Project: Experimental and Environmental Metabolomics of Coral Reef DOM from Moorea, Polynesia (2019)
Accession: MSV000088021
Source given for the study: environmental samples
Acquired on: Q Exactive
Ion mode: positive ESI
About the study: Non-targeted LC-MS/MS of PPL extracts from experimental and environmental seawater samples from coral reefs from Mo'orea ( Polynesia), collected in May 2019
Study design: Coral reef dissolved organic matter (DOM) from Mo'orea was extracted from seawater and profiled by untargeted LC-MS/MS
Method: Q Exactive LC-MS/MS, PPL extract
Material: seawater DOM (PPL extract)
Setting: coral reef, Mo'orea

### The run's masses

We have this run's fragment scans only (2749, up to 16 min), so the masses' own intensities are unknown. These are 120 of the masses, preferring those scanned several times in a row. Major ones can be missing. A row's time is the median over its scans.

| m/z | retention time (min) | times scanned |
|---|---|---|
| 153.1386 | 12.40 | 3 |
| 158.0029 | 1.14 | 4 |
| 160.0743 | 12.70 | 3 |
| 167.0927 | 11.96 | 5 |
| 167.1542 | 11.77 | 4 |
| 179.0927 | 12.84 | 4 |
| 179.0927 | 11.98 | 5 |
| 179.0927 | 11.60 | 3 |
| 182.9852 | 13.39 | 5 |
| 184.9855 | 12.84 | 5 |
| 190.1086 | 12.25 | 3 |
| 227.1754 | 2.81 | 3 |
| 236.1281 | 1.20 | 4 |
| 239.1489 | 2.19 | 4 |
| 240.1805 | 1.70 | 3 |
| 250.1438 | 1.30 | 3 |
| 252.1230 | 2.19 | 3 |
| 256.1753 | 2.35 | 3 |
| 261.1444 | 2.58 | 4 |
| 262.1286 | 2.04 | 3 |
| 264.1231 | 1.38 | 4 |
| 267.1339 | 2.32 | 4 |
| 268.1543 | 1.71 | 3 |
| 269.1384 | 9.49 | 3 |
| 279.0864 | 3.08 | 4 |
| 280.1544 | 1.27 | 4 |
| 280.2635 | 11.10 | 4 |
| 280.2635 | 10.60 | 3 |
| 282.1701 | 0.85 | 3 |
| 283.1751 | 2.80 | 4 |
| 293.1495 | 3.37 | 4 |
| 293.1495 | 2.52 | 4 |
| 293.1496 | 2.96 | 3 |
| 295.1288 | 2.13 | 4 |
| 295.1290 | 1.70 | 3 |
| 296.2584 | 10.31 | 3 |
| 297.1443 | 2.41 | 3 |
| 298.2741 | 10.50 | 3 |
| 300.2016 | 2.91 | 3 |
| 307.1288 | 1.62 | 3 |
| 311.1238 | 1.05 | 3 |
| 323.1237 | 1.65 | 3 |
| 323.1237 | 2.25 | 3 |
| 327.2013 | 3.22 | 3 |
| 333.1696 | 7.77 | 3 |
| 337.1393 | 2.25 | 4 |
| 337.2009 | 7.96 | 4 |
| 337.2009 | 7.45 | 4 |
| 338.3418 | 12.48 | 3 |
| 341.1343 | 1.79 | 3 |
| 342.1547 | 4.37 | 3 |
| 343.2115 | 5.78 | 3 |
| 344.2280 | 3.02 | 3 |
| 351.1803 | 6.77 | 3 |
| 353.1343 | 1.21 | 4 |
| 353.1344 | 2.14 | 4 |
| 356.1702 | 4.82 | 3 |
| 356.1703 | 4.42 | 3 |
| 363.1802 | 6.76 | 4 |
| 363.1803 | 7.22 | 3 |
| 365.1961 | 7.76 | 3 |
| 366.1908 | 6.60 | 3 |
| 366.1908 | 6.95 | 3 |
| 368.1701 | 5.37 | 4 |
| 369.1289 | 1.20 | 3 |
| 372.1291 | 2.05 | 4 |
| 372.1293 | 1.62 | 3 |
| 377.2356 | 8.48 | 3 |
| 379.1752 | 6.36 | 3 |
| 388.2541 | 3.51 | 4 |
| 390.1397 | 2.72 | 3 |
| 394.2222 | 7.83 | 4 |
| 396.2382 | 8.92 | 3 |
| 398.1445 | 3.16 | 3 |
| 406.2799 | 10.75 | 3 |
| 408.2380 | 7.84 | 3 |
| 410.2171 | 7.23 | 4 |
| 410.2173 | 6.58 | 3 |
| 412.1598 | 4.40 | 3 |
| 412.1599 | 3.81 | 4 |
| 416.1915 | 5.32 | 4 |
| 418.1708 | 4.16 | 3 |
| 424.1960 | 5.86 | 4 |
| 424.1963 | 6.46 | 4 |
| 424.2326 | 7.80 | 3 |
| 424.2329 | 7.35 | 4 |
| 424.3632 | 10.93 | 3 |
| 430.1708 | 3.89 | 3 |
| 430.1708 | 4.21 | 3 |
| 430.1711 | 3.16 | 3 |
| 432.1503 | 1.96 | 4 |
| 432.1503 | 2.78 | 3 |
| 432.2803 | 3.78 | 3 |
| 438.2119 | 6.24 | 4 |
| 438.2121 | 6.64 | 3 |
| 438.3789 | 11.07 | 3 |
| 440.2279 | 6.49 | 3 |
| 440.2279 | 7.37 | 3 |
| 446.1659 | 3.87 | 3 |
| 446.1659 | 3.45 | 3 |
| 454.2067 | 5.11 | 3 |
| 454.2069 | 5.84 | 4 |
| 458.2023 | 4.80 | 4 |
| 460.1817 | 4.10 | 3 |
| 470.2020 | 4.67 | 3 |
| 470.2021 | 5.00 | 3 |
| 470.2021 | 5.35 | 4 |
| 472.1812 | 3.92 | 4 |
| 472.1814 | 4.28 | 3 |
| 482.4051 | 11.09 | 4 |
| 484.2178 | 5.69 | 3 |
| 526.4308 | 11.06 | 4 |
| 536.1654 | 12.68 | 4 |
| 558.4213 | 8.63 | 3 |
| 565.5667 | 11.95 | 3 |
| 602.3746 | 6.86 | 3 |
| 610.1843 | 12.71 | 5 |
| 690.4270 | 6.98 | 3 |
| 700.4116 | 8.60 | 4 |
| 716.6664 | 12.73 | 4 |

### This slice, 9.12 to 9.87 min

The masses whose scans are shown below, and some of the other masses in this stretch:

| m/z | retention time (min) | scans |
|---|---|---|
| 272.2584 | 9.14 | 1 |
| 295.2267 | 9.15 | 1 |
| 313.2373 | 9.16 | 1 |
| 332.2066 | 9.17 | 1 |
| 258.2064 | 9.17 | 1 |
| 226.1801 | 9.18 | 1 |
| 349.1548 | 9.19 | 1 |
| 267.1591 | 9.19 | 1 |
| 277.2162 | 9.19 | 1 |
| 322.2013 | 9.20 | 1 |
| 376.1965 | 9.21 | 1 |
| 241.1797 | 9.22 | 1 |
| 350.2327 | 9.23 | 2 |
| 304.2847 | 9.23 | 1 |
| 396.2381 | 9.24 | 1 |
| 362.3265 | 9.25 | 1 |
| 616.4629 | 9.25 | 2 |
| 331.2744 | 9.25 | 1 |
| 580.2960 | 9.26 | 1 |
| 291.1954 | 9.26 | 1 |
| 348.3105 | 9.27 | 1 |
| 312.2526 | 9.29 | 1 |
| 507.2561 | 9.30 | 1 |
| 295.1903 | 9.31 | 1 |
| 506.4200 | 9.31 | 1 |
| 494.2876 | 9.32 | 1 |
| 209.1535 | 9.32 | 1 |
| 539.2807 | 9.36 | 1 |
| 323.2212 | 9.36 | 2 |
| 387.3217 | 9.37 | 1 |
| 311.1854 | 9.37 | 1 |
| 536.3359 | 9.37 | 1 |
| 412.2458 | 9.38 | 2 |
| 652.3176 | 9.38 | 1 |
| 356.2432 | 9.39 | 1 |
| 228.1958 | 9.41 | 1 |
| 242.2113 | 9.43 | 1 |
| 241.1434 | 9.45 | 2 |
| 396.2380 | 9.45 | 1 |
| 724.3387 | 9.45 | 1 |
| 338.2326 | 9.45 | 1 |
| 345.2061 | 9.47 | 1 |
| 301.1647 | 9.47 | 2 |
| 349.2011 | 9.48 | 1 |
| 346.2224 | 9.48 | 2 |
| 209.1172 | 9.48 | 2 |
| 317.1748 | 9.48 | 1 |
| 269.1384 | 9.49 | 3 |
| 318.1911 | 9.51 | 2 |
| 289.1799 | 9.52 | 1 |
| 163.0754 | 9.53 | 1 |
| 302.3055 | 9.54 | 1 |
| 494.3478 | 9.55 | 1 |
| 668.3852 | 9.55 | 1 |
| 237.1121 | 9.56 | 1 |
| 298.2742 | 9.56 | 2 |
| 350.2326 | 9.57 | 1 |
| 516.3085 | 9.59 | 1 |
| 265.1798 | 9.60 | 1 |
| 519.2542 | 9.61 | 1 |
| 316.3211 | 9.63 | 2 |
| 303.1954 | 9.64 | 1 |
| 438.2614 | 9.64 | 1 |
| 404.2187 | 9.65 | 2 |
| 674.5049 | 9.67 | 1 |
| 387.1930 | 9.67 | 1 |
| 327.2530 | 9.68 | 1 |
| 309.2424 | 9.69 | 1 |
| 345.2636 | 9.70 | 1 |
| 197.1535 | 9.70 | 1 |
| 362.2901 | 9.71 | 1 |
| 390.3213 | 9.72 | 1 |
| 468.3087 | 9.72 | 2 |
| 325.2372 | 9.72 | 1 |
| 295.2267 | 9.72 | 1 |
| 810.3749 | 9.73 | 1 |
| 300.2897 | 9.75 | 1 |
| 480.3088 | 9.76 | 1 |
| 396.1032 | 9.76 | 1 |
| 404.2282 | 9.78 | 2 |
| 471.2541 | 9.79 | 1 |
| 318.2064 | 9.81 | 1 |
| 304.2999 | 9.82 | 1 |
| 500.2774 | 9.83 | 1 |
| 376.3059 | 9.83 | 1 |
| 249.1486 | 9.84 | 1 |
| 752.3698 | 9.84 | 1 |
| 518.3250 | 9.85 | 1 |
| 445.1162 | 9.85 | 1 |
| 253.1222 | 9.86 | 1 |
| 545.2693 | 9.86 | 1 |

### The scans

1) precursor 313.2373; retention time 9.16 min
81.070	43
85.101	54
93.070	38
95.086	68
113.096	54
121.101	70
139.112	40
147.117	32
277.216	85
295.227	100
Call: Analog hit: FA 18:2;O3 | [M+H-H2O]+ | delta +2.0157 | +H2. (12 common, 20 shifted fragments) That gives C18H33O4+. The formula is firmer than the structure.
Peak assignments: 81.070: C6H9+; 85.101: C6H13+; 93.070: C7H9+; 95.086: C7H11+; 113.096: C7H13O+; 121.101: C9H13+; 139.112: C9H15O+; 147.117: C11H15+; 277.216: C18H29O2+ (2 H2O lost); 295.227: C18H31O3+ (H2O lost)

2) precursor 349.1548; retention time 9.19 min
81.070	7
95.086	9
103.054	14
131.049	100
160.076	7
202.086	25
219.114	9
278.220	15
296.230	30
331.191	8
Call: C21H21N2O3+; most likely C21H20N2O3 as [M+H]+. No structure assigned. Confidence 0.96.
Possible structures for C21H20N2O3 [M+H]+ (probability): 50% COC(=O)C(Cc1c[nH]c2ccccc12)NC(=O)C=Cc1ccccc1; 50% none of these
Peak assignments: 81.070: C6H9+; 95.086: C7H11+; 103.054: C8H7+; 131.049: C9H7O+; 160.076: C10H10NO+; 202.086: C12H12NO2+

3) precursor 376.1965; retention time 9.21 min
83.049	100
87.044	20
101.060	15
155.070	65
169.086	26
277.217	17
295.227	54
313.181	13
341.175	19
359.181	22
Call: C17H30NO8+; most likely C17H26O8 as [M+NH4]+. No structure assigned. Confidence 0.97. Likely class: Carboxylic acids and derivatives.
Peak assignments: 83.049: C5H7O+; 87.044: C4H7O2+; 101.060: C5H9O2+; 155.070: C8H11O3+; 169.086: C9H13O3+

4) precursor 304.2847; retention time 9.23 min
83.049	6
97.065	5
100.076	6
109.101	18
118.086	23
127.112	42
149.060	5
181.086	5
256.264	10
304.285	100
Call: Composition C17H38NO3+; not identified further. Confidence 0.97.
Peak assignments: 83.049: C5H7O+; 97.065: C6H9O+; 109.101: C8H13+; 127.112: C8H15O+; 256.264: C16H34NO+ (CH4O2 lost); 304.285: C17H38NO3+ (precursor)

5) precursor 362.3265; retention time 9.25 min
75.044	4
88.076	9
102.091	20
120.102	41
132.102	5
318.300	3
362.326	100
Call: Composition C20H44NO4+; not identified further. Confidence 1.00. Likely class: Organonitrogen compounds.
Peak assignments: 75.044: C3H7O2+; 88.076: C4H10NO+; 102.091: C5H12NO+; 120.102: C5H14NO2+; 132.102: C6H14NO2+; 318.300: C18H40NO3+ (C2H4O lost); 362.326: C20H44NO4+ (precursor)

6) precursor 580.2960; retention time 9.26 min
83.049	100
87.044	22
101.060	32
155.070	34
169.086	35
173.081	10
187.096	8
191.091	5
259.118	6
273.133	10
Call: C26H46NO13+; most likely C26H42O13 as [M+NH4]+. No structure assigned. Confidence 0.99. Likely class: Carboxylic acids and derivatives.
Peak assignments: 83.049: C5H7O+; 87.044: C4H7O2+; 101.060: C5H9O2+; 155.070: C8H11O3+; 169.086: C9H13O3+; 173.081: C8H13O4+; 187.096: C9H15O4+; 191.091: C8H15O5+; 259.118: C12H19O6+; 273.133: C13H21O6+

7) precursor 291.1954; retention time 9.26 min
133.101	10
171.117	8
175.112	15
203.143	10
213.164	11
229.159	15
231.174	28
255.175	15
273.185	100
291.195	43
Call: C18H27O3+; most likely C18H26O3 as [M+H]+. No structure assigned. Confidence 0.97.
Peak assignments: 133.101: C10H13+; 171.117: C13H15+; 175.112: C12H15O+; 203.143: C14H19O+ (C4H8O2 lost); 213.164: C16H21+ (C2H6O3 lost); 229.159: C16H21O+ (C2H6O2 lost); 231.174: C16H23O+ (C2H4O2 lost); 255.175: C18H23O+ (2 H2O lost); 273.185: C18H25O2+ (H2O lost); 291.195: C18H27O3+ (precursor)

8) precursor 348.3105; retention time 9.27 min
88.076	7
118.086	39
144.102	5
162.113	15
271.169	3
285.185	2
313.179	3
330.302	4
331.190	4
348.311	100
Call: C19H42NO4+; most likely C19H41NO4 as [M+H]+. No structure assigned. Confidence 0.95.
Possible structures for C19H41NO4 [M+H]+ (probability): 47% 1-[bis(2-hydroxyethyl)amino]-3-dodecoxypropan-2-ol, CCCCCCCCCCCCOCC(O)CN(CCO)CCO; 53% none of these
Peak assignments: 88.076: C4H10NO+; 118.086: C5H12NO2+; 144.102: C7H14NO2+; 162.113: C7H16NO3+; 348.311: C19H42NO4+ (precursor)

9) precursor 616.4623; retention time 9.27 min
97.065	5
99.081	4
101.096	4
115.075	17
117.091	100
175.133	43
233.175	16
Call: PPG (10), CC(O)COC(C)COC(C)COC(C)COC(C)COC(C)COC(C)COC(C)COC(C)COC(C)CO or a close isomer (C30H62O11, [M+NH4]+). Confidence 0.95. Likely class: Organooxygen compounds.
Possible structures for C30H62O11 [M+NH4]+ (probability): 48% PPG (10), CC(O)COC(C)COC(C)COC(C)COC(C)COC(C)COC(C)COC(C)COC(C)COC(C)CO; 10% CC(O)COC(C)COC(C)COC(C)COC(C)COCC(C)OCC(C)OCC(C)OCC(C)OCC(C)O; 42% none of these
Peak assignments: 97.065: C6H9O+; 99.081: C6H11O+; 101.096: C6H13O+; 115.075: C6H11O2+; 117.091: C6H13O2+; 175.133: C9H19O3+; 233.175: C12H25O4+

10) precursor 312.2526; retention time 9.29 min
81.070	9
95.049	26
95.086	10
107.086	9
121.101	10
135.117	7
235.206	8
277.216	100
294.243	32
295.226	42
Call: Composition C18H34NO3+; not identified further. Confidence 1.00.
Peak assignments: 81.070: C6H9+; 95.049: C6H7O+; 95.086: C7H11+; 107.086: C8H11+; 121.101: C9H13+; 135.117: C10H15+; 235.206: C16H27O+ (C2H7NO2 lost); 277.216: C18H29O2+ (H2O + NH3 lost); 294.243: C18H32NO2+ (H2O lost); 295.226: C18H31O3+ (NH3 lost)

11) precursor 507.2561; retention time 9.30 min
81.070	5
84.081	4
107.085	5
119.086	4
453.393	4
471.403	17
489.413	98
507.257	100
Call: Composition C25H40NaO9+; not identified further. Another ion of the same compound would help confirm this.

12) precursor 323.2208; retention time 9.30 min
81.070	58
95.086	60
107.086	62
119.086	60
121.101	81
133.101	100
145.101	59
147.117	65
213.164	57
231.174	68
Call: Composition C19H31O4+; not identified further. Confidence 1.00.
Peak assignments: 81.070: C6H9+; 95.086: C7H11+; 107.086: C8H11+; 119.086: C9H11+; 121.101: C9H13+; 133.101: C10H13+; 145.101: C11H13+; 147.117: C11H15+; 213.164: C16H21+; 231.174: C16H23O+ (C3H8O3 lost)

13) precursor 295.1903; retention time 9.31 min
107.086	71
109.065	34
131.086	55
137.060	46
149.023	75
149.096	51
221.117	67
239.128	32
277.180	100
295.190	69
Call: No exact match. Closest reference: 8-[3-oxo-2-[(E)-pent-2-enyl]cyclopenten-1-yl]octanoic acid, CCC=CCC1=C(CCCCCCCC(=O)O)CCC1=O ([M+H]+ 293.2111), shifted by +1.9793 (+O -CH2). 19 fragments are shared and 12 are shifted. Ion C17H27O4+, neutral C17H26O4. Treat the relationship as a lead only.
Peak assignments: 107.086: C8H11+; 109.065: C7H9O+; 131.086: C10H11+; 137.060: C8H9O2+; 149.096: C10H13O+; 221.117: C13H17O3+ (C4H10O lost); 277.180: C17H25O3+ (H2O lost); 295.190: C17H27O4+ (precursor)

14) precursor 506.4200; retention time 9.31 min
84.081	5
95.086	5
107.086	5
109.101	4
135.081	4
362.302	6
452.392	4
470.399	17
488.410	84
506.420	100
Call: Composition C31H56NO4+; not identified further. Confidence 0.90.
Peak assignments: 84.081: C5H10N+; 95.086: C7H11+; 107.086: C8H11+; 109.101: C8H13+; 135.081: C9H11O+; 470.399: C31H52NO2+ (2 H2O lost); 488.410: C31H54NO3+ (H2O lost); 506.420: C31H56NO4+ (precursor)

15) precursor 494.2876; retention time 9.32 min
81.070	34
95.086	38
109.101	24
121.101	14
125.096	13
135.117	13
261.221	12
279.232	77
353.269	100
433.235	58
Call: C23H45NO8P+; most likely C23H44NO8P as [M+H]+. No structure assigned. Confidence 0.92.
Peak assignments: 81.070: C6H9+; 95.086: C7H11+; 109.101: C8H13+; 121.101: C9H13+; 125.096: C8H13O+; 135.117: C10H15+; 261.221: C18H29O+; 279.232: C18H31O2+; 353.269: C21H37O4+; 433.235: C21H38O7P+ (C2H7NO lost)

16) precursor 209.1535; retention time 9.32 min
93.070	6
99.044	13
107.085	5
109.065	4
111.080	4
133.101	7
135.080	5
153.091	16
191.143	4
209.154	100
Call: Composition C13H21O2+; not identified further. Confidence 1.00.
Peak assignments: 93.070: C7H9+; 99.044: C5H7O2+; 107.085: C8H11+; 109.065: C7H9O+; 111.080: C7H11O+ (C6H10O lost); 133.101: C10H13+ (C3H8O2 lost); 135.080: C9H11O+ (C4H10O lost); 153.091: C9H13O2+ (C4H8 lost); 191.143: C13H19O+ (H2O lost); 209.154: C13H21O2+ (precursor)

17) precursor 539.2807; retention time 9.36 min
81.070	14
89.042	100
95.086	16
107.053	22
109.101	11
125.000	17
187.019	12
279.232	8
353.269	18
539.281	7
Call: Ranked ion formulas (unconfirmed): C25H48O8PS+ 0.50. The first would be C25H47O8PS as [M+H]+. If C25H48O8PS+: fragments: 353.269 C21H37O4+, 279.232 C18H31O2+, 187.019 C4H12O4PS+, 125.000 C2H6O4P+, 109.101 C8H13+, 107.053 C4H11OS+, 95.086 C7H11+, 89.042 C4H9S+, 81.070 C6H9+.

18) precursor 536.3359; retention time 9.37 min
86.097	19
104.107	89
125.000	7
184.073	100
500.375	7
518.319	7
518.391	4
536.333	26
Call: Tentatively the lipid LPC 18:2;O (C26H50NO8P, [M+H]+). Confidence 0.92.
Peak assignments: 86.097: C5H12N+; 104.107: C5H14NO+; 125.000: C2H6O4P+; 184.073: C5H15NO4P+; 536.333: C26H51NO8P+ (precursor)

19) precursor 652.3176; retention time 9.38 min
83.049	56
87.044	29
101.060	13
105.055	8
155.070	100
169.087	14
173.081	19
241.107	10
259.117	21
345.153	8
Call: C29H50NO15+; most likely C29H46O15 as [M+NH4]+. No structure assigned. Confidence 0.98. Likely class: Carboxylic acids and derivatives.
Peak assignments: 83.049: C5H7O+; 87.044: C4H7O2+; 101.060: C5H9O2+; 105.055: C4H9O3+; 155.070: C8H11O3+; 169.087: C9H13O3+; 173.081: C8H13O4+; 241.107: C12H17O5+; 259.117: C12H19O6+

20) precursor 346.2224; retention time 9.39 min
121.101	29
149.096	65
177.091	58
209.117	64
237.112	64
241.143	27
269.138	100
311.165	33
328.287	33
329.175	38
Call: C17H32NO6+; most likely C17H28O6 as [M+NH4]+. No structure assigned. Confidence 0.93.
Peak assignments: 121.101: C9H13+; 149.096: C10H13O+; 177.091: C11H13O2+; 241.143: C13H21O4+; 269.138: C14H21O5+

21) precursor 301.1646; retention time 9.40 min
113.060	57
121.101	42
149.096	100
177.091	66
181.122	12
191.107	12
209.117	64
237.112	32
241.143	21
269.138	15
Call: C15H25O6+; most likely C15H24O6 as [M+H]+. No structure assigned. Confidence 0.95.
Peak assignments: 113.060: C6H9O2+; 121.101: C9H13+; 149.096: C10H13O+; 181.122: C11H17O2+; 191.107: C12H15O2+; 209.117: C12H17O3+ (C3H8O3 lost); 237.112: C13H17O4+; 241.143: C13H21O4+ (C2H4O2 lost); 269.138: C14H21O5+ (CH4O lost)

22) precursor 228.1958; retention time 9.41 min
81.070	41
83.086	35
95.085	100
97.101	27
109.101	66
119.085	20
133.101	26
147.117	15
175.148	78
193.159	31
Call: Composition C13H26NO2+; not identified further. Confidence 1.00. Likely class: Fatty Acyls.
Peak assignments: 81.070: C6H9+; 83.086: C6H11+; 95.085: C7H11+; 97.101: C7H13+; 109.101: C8H13+; 119.085: C9H11+; 133.101: C10H13+; 147.117: C11H15+; 175.148: C13H19+ (2 H2O + NH3 lost); 193.159: C13H21O+ (H2O + NH3 lost)

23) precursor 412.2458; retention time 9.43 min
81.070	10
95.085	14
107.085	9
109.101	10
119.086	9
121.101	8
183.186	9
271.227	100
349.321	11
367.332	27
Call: [M+H]+ of LPE 13:0, C18H38NO7P (rule-based lipid annotation).
Peak assignments: 81.070: C6H9+; 95.085: C7H11+; 107.085: C8H11+; 109.101: C8H13+; 119.086: C9H11+; 121.101: C9H13+; 271.227: C16H31O3+

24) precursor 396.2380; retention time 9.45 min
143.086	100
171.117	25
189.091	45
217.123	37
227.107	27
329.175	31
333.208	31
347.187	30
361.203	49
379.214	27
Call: C21H34NO6+; most likely C21H30O6 as [M+NH4]+. No structure assigned. Confidence 0.95.
Peak assignments: 143.086: C11H11+; 171.117: C13H15+; 189.091: C12H13O2+; 217.123: C14H17O2+; 329.175: C20H25O4+

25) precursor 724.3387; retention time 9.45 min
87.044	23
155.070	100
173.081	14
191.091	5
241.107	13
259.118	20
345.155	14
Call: C32H54NO17+; most likely C32H50O17 as [M+NH4]+. No structure assigned. Confidence 1.00. Likely class: Carboxylic acids and derivatives.
Possible structures for C32H50O17 [M+NH4]+ (probability): 24% CC(O)CC(=O)OC(C)CC(=O)OC(C)CC(=O)OC(C)CC(=O)OC(C)CC(=O)OC(C)CC(=O)OC(C)CC(=O)OC(C)CC(=O)O (in silico); 76% none of these
Peak assignments: 87.044: C4H7O2+; 155.070: C8H11O3+; 173.081: C8H13O4+; 191.091: C8H15O5+; 241.107: C12H17O5+; 259.118: C12H19O6+; 345.155: C16H25O8+

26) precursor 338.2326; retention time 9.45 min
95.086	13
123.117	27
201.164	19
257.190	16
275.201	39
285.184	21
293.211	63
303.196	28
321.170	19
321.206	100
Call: C19H32NO4+; most likely C19H28O4 as [M+NH4]+. No structure assigned. Confidence 0.96.
Peak assignments: 95.086: C7H11+; 123.117: C9H15+; 201.164: C15H21+; 257.190: C18H25O+; 275.201: C18H27O2+ (CH5NO2 lost); 285.184: C19H25O2+ (2 H2O + NH3 lost); 293.211: C18H29O3+ (CH3NO lost); 303.196: C19H27O3+ (H2O + NH3 lost); 321.206: C19H29O4+ (NH3 lost)

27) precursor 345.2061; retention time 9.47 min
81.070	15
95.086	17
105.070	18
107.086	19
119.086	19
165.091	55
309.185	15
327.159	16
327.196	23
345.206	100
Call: Composition C21H29O4+; not identified further. Confidence 1.00.
Peak assignments: 81.070: C6H9+; 95.086: C7H11+; 105.070: C8H9+; 107.086: C8H11+; 119.086: C9H11+; 165.091: C10H13O2+; 309.185: C21H25O2+ (2 H2O lost); 327.196: C21H27O3+ (H2O lost); 345.206: C21H29O4+ (precursor)

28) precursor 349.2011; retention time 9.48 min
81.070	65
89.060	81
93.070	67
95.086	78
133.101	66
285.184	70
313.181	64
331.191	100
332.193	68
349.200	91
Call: C20H29O5+; most likely C20H28O5 as [M+H]+. No structure assigned. Confidence 0.98.
Peak assignments: 81.070: C6H9+; 93.070: C7H9+; 95.086: C7H11+; 133.101: C10H13+; 285.184: C19H25O2+ (CH2O2 + H2O lost); 331.191: C20H27O4+ (H2O lost); 349.200: C20H29O5+ (precursor)

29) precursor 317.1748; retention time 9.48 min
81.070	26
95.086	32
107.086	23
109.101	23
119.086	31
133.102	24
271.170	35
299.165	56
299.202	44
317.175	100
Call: Composition C19H25O4+; not identified further. Confidence 1.00.
Peak assignments: 81.070: C6H9+; 95.086: C7H11+; 107.086: C8H11+; 109.101: C8H13+; 119.086: C9H11+; 133.102: C10H13+; 271.170: C18H23O2+ (CH2O2 lost); 299.165: C19H23O3+ (H2O lost); 317.175: C19H25O4+ (precursor)

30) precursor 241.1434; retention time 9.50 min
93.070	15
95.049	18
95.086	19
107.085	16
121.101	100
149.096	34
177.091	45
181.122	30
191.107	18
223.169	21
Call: C13H21O4+; most likely C13H20O4 as [M+H]+. No structure assigned. Confidence 0.91.
Peak assignments: 93.070: C7H9+; 95.049: C6H7O+; 95.086: C7H11+; 107.085: C8H11+; 121.101: C9H13+; 149.096: C10H13O+ (C3H8O3 lost); 177.091: C11H13O2+; 181.122: C11H17O2+ (C2H4O2 lost); 191.107: C12H15O2+

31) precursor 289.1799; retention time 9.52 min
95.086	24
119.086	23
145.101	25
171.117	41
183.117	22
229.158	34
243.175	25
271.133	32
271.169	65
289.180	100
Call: Composition C18H25O3+; not identified further. Confidence 1.00.
Peak assignments: 95.086: C7H11+; 119.086: C9H11+; 145.101: C11H13+; 171.117: C13H15+; 183.117: C14H15+; 229.158: C16H21O+ (C2H4O2 lost); 243.175: C17H23O+ (CH2O2 lost); 271.169: C18H23O2+ (H2O lost); 289.180: C18H25O3+ (precursor)

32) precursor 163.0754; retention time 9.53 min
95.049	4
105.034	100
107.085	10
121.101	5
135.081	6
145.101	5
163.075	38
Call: Composition C10H11O2+; not identified further. Confidence 1.00.
Peak assignments: 95.049: C6H7O+ (C4H4O lost); 105.034: C7H5O+ (C3H6O lost); 107.085: C8H11+ (C2O2 lost); 135.081: C9H11O+ (CO lost); 163.075: C10H11O2+ (precursor)

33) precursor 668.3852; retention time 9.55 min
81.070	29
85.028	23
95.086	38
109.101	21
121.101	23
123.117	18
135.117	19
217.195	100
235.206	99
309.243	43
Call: Best ion formula, uncertain: C31H58NO14+.
Peak assignments: 81.070: C6H9+; 85.028: C4H5O2+; 95.086: C7H11+; 109.101: C8H13+; 121.101: C9H13+; 123.117: C9H15+; 135.117: C10H15+; 217.195: C16H25+; 235.206: C16H27O+; 309.243: C19H33O3+

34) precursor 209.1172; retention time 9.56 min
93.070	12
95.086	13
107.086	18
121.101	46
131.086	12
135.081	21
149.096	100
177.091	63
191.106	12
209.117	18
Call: Composition C12H17O3+; not identified further. Confidence 1.00.
Peak assignments: 93.070: C7H9+; 95.086: C7H11+; 107.086: C8H11+; 121.101: C9H13+ (C3H4O3 lost); 131.086: C10H11+ (C2H6O3 lost); 135.081: C9H11O+ (C3H6O2 lost); 149.096: C10H13O+ (C2H4O2 lost); 177.091: C11H13O2+ (CH4O lost); 191.106: C12H15O2+ (H2O lost); 209.117: C12H17O3+ (precursor)

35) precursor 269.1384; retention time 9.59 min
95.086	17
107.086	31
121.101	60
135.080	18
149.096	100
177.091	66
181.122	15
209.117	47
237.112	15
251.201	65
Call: Composition C14H21O5+; not identified further. Confidence 0.99.
Peak assignments: 95.086: C7H11+; 107.086: C8H11+; 121.101: C9H13+; 135.080: C9H11O+; 149.096: C10H13O+; 177.091: C11H13O2+ (C3H8O3 lost); 181.122: C11H17O2+ (C3H4O3 lost); 209.117: C12H17O3+ (C2H4O2 lost); 237.112: C13H17O4+ (CH4O lost)

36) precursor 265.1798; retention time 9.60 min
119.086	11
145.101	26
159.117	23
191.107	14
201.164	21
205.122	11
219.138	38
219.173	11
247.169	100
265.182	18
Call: Composition C16H25O3+; not identified further. Confidence 0.99.
Peak assignments: 119.086: C9H11+; 145.101: C11H13+; 159.117: C12H15+; 191.107: C12H15O2+ (C4H10O lost); 201.164: C15H21+ (CH2O2 + H2O lost); 205.122: C13H17O2+ (C3H8O lost); 219.138: C14H19O2+ (C2H6O lost); 247.169: C16H23O2+ (H2O lost); 265.182: C16H25O3+ (precursor)

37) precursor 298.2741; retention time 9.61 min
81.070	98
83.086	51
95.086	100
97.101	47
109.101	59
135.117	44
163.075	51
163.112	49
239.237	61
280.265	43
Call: Composition C18H36NO2+; not identified further. Confidence 0.99.
Peak assignments: 81.070: C6H9+; 83.086: C6H11+; 95.086: C7H11+; 97.101: C7H13+; 109.101: C8H13+; 135.117: C10H15+; 163.112: C11H15O+; 239.237: C16H31O+ (C2H5NO lost)

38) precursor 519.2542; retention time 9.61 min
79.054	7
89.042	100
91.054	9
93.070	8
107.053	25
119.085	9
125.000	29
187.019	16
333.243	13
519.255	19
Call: Best ion formula, uncertain: C25H44O7PS+. Confidence 0.70.
Peak assignments: 79.054: C6H7+; 89.042: C4H9S+; 91.054: C7H7+; 93.070: C7H9+; 107.053: C4H11OS+; 119.085: C9H11+; 125.000: C2H6O4P+; 333.243: C21H33O3+; 519.255: C25H44O7PS+ (precursor)

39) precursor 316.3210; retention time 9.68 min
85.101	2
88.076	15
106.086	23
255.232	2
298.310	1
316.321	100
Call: Composition C19H42NO2+; not identified further. Confidence 1.00.
Peak assignments: 85.101: C6H13+; 298.310: C19H40NO+ (H2O lost); 316.321: C19H42NO2+ (precursor)

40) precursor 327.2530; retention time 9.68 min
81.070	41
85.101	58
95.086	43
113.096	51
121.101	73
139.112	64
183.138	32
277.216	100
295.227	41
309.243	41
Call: C19H35O4+; most likely C19H34O4 as [M+H]+. No structure assigned. Confidence 0.95. Likely class: Fatty Acyls.
Peak assignments: 81.070: C6H9+; 85.101: C6H13+; 95.086: C7H11+; 113.096: C7H13O+; 121.101: C9H13+; 139.112: C9H15O+; 183.138: C11H19O2+; 277.216: C18H29O2+; 295.227: C18H31O3+ (CH4O lost); 309.243: C19H33O3+ (H2O lost)

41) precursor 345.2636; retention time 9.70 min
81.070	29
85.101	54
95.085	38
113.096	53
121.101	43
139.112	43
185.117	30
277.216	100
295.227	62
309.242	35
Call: Tentatively the lipid FA 18:1;O3 methyl ester (C19H36O5, [M+H]+). Confidence 0.54.
Peak assignments: 81.070: C6H9+; 85.101: C6H13+; 95.085: C7H11+; 113.096: C7H13O+; 121.101: C9H13+; 139.112: C9H15O+; 185.117: C10H17O3+; 277.216: C18H29O2+; 295.227: C18H31O3+; 309.242: C19H33O3+ (2 H2O lost)

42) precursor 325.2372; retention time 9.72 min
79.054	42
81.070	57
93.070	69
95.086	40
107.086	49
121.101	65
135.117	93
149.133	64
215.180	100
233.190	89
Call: Probably MG 16:3, C19H32O4, as [M+H]+. Confidence 0.88.
Peak assignments: 79.054: C6H7+; 81.070: C6H9+; 93.070: C7H9+; 95.086: C7H11+; 107.086: C8H11+; 121.101: C9H13+; 135.117: C10H15+; 149.133: C11H17+; 215.180: C16H23+; 233.190: C16H25O+ (C3H8O3 lost)

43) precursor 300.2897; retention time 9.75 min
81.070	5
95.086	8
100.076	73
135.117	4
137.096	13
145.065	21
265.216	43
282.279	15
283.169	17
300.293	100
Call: Losses from the precursor: H2O to 282.279. Fragments with one fitting formula: 100.076 C5H10NO+, 95.086 C7H11+, 81.070 C6H9+.

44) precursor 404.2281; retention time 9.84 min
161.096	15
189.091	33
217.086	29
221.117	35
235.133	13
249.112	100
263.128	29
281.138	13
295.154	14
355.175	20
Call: C19H34NO8+; most likely C19H30O8 as [M+NH4]+. No structure assigned. Confidence 0.97.
Peak assignments: 161.096: C11H13O+; 189.091: C12H13O2+; 217.086: C13H13O3+; 221.117: C13H17O3+; 295.154: C16H23O5+; 355.175: C18H27O7+

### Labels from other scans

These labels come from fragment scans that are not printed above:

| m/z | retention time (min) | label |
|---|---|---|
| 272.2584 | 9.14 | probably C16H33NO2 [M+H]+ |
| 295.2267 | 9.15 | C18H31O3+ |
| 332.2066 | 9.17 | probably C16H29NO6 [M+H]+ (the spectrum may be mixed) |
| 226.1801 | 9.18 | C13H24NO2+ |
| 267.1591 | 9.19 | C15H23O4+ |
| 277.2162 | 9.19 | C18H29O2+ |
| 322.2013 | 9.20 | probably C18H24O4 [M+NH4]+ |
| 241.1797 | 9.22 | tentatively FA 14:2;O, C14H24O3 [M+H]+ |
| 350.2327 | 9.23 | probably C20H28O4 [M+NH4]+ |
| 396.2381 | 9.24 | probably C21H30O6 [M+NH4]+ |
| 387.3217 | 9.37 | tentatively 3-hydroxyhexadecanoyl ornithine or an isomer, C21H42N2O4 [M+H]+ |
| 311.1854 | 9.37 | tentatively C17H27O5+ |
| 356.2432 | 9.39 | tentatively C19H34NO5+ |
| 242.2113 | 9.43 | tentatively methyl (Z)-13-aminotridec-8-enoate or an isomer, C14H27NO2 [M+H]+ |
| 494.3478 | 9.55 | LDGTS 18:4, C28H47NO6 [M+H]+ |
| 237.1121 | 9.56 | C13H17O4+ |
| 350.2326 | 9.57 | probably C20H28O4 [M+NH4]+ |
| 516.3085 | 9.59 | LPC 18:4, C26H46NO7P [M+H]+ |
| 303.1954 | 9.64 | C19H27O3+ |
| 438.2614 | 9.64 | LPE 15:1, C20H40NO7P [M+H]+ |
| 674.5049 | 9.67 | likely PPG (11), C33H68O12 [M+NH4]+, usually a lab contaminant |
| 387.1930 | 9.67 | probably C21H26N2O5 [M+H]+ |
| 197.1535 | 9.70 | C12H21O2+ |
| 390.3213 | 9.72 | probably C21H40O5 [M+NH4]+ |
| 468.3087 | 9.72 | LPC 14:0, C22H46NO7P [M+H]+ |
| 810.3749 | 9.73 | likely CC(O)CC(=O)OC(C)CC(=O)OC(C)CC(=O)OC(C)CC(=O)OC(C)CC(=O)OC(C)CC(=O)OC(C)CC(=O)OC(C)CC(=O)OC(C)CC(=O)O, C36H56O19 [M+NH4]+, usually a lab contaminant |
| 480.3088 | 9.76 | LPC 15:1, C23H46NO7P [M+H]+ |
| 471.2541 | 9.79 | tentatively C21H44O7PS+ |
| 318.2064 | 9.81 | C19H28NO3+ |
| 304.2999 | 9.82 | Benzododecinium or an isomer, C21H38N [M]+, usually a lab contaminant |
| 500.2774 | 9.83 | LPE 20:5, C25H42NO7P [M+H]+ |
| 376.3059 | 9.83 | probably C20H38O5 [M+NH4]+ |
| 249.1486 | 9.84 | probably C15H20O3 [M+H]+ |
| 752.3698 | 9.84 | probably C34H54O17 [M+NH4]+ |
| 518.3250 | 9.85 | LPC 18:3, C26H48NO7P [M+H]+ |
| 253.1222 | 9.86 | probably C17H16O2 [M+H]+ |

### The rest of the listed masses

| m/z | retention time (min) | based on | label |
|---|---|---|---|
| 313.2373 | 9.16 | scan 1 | C18H33O4+ |
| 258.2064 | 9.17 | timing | probably [M+NH4]+ of the molecule that gives 241.1797 (tentatively FA 14:2;O) |
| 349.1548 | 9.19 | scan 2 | probably C21H20N2O3 [M+H]+ |
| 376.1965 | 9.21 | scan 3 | probably C17H26O8 [M+NH4]+ |
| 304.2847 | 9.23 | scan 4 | C17H38NO3+ |
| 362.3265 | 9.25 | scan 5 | C20H44NO4+ |
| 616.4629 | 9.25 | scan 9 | PPG (10) or an isomer, C30H62O11 [M+NH4]+, usually a lab contaminant |
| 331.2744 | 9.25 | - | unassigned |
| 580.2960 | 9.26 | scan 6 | probably C26H42O13 [M+NH4]+ |
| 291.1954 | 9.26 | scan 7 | probably C18H26O3 [M+H]+ |
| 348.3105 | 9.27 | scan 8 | probably C19H41NO4 [M+H]+ |
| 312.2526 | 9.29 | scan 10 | C18H34NO3+ |
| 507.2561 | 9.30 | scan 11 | probably C25H40NaO9+ |
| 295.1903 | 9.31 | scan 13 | probably C17H26O4 [M+H]+ |
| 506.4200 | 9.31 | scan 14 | C31H56NO4+ |
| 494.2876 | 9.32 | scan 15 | probably C23H44NO8P [M+H]+ |
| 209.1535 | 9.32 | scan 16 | C13H21O2+ |
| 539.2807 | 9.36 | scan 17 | unassigned |
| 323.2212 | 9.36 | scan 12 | C19H31O4+ |
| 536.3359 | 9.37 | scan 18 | tentatively LPC 18:2;O, C26H50NO8P [M+H]+ |
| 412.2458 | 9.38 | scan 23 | LPE 13:0, C18H38NO7P [M+H]+ |
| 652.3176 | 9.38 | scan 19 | probably C29H46O15 [M+NH4]+ |
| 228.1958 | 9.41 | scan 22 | C13H26NO2+ |
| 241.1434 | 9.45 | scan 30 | probably C13H20O4 [M+H]+ |
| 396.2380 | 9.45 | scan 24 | probably C21H30O6 [M+NH4]+ |
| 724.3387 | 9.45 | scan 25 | probably C32H50O17 [M+NH4]+ |
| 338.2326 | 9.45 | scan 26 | probably C19H28O4 [M+NH4]+ |
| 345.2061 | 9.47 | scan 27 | C21H29O4+ |
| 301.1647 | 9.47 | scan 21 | probably C15H24O6 [M+H]+ |
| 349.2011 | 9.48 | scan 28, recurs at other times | probably C20H28O5 [M+H]+ (perhaps background, or a peak's tail) |
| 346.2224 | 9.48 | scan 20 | probably C17H28O6 [M+NH4]+ |
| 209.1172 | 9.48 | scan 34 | C12H17O3+ |
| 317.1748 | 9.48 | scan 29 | C19H25O4+ |
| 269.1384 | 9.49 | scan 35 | C14H21O5+ |
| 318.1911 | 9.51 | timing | probably [M+NH4]+ of the molecule that gives 301.1647 (C15H24O6) |
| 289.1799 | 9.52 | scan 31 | C18H25O3+ |
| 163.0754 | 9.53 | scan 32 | C10H11O2+ |
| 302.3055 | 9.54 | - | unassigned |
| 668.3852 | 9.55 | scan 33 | tentatively C31H58NO14+ |
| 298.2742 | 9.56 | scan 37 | C18H36NO2+ |
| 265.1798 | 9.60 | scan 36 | C16H25O3+ |
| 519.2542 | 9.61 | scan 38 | tentatively C25H44O7PS+ |
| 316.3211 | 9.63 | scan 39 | C19H42NO2+ |
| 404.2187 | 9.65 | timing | probably [M+NH4]+ of the molecule that gives 387.1930 (C21H26N2O5) |
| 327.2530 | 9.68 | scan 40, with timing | probably [M+H-H2O]+ of the molecule that gives 345.2636 (tentatively FA 18:1;O3 methyl ester) |
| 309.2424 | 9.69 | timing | probably [M+H-2H2O]+ of the molecule that gives 345.2636 (tentatively FA 18:1;O3 methyl ester) |
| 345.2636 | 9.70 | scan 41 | tentatively FA 18:1;O3 methyl ester, C19H36O5 [M+H]+ |
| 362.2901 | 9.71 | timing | probably [M+NH4]+ of the molecule that gives 345.2636 (tentatively FA 18:1;O3 methyl ester) |
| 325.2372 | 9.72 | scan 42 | likely MG 16:3, C19H32O4 [M+H]+ |
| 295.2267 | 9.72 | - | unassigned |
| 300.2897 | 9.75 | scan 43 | unassigned |
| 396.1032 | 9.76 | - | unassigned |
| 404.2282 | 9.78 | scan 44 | probably C19H30O8 [M+NH4]+ |
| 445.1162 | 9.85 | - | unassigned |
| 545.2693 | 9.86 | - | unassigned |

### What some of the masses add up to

- At 9.22 min, 2 masses probably come from one molecule, tentatively FA 14:2;O (C14H24O3): 241.1797 [M+H]+ and 258.2064 [M+NH4]+.
- At 9.47 min, 2 masses probably come from one molecule, C15H24O6: 301.1647 [M+H]+ and 318.1911 [M+NH4]+.
- At 9.67 min, 2 masses probably come from one molecule, C21H26N2O5: 387.1930 [M+H]+ and 404.2187 [M+NH4]+.
- At 9.70 min, 4 masses probably come from one molecule, tentatively FA 18:1;O3 methyl ester (C19H36O5): 345.2636 [M+H]+, 362.2901 [M+NH4]+, 327.2530 [M+H-H2O]+ and 309.2424 [M+H-2H2O]+.